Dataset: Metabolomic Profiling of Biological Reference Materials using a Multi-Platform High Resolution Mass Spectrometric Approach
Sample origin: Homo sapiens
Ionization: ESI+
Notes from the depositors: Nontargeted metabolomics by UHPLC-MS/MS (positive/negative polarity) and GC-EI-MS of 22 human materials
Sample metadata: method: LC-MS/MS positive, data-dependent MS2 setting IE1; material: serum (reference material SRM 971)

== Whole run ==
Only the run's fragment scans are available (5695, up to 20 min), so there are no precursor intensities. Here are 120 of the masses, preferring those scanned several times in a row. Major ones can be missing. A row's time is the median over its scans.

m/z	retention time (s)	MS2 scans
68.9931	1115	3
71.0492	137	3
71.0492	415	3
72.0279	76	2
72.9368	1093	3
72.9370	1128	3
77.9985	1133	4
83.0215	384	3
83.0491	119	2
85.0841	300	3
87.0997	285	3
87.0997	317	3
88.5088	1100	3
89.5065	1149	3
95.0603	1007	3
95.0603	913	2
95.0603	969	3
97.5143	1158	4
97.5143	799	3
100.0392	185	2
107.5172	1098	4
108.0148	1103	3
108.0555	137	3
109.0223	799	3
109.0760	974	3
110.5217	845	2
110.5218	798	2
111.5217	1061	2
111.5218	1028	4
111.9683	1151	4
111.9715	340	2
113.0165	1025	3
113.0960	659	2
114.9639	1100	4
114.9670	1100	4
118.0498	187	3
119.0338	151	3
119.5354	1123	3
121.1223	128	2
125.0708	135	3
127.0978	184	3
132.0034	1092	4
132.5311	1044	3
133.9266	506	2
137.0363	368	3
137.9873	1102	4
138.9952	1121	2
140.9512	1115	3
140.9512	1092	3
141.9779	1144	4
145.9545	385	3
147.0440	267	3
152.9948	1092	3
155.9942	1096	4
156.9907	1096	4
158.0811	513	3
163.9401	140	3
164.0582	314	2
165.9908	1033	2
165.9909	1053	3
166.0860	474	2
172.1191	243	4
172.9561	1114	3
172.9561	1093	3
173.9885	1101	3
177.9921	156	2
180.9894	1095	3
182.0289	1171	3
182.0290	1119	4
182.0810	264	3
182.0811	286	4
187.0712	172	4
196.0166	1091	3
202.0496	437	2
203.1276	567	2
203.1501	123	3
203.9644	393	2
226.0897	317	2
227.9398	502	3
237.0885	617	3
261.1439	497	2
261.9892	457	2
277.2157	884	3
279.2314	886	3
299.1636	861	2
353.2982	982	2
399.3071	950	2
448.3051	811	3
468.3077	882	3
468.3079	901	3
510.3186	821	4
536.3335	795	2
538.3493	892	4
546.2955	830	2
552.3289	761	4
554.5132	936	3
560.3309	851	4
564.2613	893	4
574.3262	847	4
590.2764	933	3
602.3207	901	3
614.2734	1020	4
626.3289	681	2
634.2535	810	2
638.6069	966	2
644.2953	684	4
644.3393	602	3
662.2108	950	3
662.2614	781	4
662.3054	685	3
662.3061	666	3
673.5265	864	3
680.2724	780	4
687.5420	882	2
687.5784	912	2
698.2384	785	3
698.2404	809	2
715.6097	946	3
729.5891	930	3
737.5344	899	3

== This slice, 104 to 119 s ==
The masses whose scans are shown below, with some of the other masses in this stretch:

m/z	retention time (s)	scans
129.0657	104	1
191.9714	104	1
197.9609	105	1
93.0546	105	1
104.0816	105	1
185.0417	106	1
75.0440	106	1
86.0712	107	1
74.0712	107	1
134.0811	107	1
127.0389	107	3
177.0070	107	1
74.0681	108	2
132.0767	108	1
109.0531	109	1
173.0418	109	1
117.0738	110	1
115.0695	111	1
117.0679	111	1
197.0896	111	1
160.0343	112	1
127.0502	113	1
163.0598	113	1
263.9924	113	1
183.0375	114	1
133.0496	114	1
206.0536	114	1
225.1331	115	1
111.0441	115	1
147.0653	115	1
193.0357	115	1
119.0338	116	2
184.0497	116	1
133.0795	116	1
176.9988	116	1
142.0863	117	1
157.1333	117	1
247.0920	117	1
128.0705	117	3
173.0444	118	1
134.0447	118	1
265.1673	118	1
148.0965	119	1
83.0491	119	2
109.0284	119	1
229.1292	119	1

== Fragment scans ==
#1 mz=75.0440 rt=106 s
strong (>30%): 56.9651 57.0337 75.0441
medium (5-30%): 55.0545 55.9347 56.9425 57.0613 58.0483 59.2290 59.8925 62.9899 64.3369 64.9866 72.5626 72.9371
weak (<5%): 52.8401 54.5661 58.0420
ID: Precursor loses H2O to 57.0337. C3H7O2+; most likely C3H6O2 as [M+H]+. No structure assigned.

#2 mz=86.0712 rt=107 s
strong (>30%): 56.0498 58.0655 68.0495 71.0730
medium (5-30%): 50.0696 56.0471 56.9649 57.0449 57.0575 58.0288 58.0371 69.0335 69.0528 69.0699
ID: Tentative composition C3H8N3+.

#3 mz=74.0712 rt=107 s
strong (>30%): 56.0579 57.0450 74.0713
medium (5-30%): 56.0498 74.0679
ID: Precursor loses NH3 to 57.0450. C2H8N3+; most likely C2H7N3 as [M+H]+. No structure assigned. Likely class: Organonitrogen compounds.
Candidates for C2H7N3 [M+H]+, with the chance of each: 1,2,3-triazolidine, C1CNNN1, p=0.05; 2-aminoethanimidamide, N=C(N)CN, p=0.04; 1,2,4-triazolidine, C1NCNN1, p=0.03; N'-aminoethanimidamide, CC(N)=NN, p=0.03; not listed, p=0.85

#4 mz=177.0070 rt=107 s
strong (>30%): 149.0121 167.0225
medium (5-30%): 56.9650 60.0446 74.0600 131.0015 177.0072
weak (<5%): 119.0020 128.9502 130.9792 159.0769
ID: Reads as metal adduct ion.

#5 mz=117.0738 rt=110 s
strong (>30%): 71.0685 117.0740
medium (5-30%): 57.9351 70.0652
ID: Precursor loses CH2O2 to 71.0685. Composition C5H10NO2+; not identified further. What was isolated is the M+1 isotope of that ion.

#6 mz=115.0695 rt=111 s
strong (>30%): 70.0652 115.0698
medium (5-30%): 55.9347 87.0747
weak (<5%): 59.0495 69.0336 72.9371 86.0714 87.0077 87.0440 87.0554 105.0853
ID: Precursor loses CO to 87.0747. Tentative composition C4H8N3O+. What was isolated is the M+1 isotope of that ion.

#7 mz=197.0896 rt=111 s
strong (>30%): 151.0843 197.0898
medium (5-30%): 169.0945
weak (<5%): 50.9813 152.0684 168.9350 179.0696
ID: Precursor loses CO to 169.0945, CH2O2 to 151.0843. C7H14N2NaO3+; most likely C7H14N2O3 as [M+Na]+. No structure assigned.
Candidates for C7H14N2O3 [M+Na]+, with the chance of each: N2-Formyl Lysine, NCCCCC(NC=O)C(=O)O, p=0.14; N-epsilon-Formyl-L-lysine, NC(CCCCNC=O)C(=O)O, p=0.06; not listed, p=0.80

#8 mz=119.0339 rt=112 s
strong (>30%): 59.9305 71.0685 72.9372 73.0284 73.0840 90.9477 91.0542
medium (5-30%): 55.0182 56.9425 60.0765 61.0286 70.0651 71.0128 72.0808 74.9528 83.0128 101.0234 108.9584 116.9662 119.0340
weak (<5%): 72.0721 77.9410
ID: Precursor loses H2O to 101.0234, CH2O2 to 73.0284. Low-mass fragments fit 101.0234 C4H5O3+, 73.0284 C3H5O2+, 71.0128 C3H3O2+, 61.0286 C2H5O2+, 55.0182 C3H3O+. No formula scored well. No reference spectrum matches.

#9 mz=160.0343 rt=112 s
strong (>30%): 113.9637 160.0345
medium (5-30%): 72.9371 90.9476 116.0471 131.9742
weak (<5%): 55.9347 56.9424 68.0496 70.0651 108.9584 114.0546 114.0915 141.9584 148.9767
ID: Reads as inorganic or metal-containing ion.

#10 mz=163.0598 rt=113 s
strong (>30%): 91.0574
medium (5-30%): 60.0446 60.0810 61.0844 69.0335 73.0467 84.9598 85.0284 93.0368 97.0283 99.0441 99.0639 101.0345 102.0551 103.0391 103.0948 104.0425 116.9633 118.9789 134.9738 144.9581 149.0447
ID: Precursor loses C2H4O2 to 103.0391. Tentative composition C6H11O5+.

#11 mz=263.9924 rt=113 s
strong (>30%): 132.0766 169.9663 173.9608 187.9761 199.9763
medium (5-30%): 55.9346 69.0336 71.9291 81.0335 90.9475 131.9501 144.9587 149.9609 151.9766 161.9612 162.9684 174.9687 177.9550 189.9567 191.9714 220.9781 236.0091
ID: Reads as inorganic or metal-containing ion.

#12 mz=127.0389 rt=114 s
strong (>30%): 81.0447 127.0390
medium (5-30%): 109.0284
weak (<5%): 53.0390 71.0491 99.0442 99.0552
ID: Composition C6H7O3+; not identified further.

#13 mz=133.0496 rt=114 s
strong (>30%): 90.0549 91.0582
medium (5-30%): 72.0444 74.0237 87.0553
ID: Tentative composition C5H9O4+. Some main peaks are unassigned, so the spectrum may be mixed.

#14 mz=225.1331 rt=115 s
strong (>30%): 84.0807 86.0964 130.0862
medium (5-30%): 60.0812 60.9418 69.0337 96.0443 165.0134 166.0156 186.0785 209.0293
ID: Low-mass fragments fit 130.0862 C6H12NO2+, 96.0443 C5H6NO+, 86.0964 C5H12N+, 84.0807 C5H10N+, 60.0812 C3H10N+. No formula scored well. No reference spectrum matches.

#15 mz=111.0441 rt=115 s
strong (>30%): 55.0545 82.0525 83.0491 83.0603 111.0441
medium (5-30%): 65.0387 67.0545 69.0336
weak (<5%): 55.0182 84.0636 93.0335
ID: Precursor loses CO to 83.0491, C2H2O to 69.0336, CH2O2 to 65.0387. Tentative composition C6H7O2+.

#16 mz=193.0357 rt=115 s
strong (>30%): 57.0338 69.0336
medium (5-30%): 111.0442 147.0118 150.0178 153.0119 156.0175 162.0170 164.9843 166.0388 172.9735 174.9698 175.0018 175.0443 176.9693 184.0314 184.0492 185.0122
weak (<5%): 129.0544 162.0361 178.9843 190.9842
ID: Tentative composition C6H10NO4S+. What was isolated is the M+1 isotope of that ion.

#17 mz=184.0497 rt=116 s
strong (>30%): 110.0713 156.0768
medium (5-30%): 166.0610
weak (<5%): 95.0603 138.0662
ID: Low-mass fragments fit 110.0713 C5H8N3+. No formula scored well. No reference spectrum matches.

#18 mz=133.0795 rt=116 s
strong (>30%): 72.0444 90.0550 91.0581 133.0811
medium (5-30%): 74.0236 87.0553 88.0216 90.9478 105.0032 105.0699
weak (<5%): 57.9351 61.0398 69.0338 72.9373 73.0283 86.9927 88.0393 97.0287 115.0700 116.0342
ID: Tentative composition C4H10N3O2+. What was isolated is the M+1 isotope of that ion.

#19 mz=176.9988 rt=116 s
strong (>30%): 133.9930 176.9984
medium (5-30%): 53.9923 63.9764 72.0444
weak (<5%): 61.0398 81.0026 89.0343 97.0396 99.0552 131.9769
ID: Precursor loses HNCO to 133.9930. No formula scored well. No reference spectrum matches.

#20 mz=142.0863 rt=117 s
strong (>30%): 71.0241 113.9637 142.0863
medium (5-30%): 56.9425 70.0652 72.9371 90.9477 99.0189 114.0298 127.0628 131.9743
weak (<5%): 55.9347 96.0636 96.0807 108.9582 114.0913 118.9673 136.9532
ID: Tentative composition C7H12NO2+. Some main peaks are unassigned, so the spectrum may be mixed.

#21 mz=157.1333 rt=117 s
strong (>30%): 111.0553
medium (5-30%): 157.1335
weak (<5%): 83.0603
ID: Composition C8H17N2O+; not identified further. This ion alone may not settle the call. Some main peaks are unassigned, so the spectrum may be mixed.

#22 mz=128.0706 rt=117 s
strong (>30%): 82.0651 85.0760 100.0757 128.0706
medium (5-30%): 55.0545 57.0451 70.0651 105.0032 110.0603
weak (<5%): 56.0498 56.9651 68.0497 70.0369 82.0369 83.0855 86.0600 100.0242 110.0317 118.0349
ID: Precursor loses CO to 100.0757, CH2O2 to 82.0651. Composition C6H10NO2+; not identified further. Likely class: Carboxylic acids and derivatives.

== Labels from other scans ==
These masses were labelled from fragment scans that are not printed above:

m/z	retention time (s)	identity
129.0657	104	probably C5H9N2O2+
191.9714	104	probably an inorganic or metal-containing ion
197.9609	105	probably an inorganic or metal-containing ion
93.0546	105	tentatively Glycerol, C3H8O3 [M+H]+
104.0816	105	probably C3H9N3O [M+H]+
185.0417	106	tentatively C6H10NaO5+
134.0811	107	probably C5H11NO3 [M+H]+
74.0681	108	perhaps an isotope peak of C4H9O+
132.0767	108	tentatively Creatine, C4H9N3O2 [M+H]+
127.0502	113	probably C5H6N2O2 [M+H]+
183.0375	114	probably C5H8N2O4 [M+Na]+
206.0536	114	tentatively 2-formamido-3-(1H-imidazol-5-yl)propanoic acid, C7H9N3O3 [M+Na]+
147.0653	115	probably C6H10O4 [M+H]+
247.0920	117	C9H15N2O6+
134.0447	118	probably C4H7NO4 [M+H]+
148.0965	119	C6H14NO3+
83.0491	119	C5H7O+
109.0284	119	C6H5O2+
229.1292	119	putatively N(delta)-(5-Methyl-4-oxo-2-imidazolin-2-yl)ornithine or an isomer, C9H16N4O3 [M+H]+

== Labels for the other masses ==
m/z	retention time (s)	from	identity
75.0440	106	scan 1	probably C3H6O2 [M+H]+
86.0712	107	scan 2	tentatively C3H8N3+
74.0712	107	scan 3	probably C2H7N3 [M+H]+
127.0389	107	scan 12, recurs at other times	probably C6H7O3+ (perhaps background, or a peak's tail)
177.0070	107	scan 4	probably a metal adduct ion
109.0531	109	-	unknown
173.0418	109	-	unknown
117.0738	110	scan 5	perhaps an isotope peak of C5H10NO2+
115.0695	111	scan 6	perhaps an isotope peak of C4H8N3O+
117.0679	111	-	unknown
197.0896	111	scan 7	probably C7H14N2O3 [M+Na]+
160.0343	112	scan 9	probably an inorganic or metal-containing ion
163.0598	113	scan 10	tentatively C6H11O5+
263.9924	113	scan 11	probably an inorganic or metal-containing ion
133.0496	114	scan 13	tentatively C5H9O4+ (the spectrum may be mixed)
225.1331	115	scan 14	unknown
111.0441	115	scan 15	tentatively C6H7O2+
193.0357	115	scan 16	perhaps an isotope peak of C6H10NO4S+
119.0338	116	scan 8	unknown
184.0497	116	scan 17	unknown
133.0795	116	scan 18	perhaps an isotope peak of C4H10N3O2+
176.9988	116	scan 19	unknown
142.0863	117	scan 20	tentatively C7H12NO2+ (the spectrum may be mixed)
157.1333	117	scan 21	probably C8H17N2O+ (the spectrum may be mixed)
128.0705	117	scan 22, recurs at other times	C6H10NO2+ (perhaps background, or a peak's tail)
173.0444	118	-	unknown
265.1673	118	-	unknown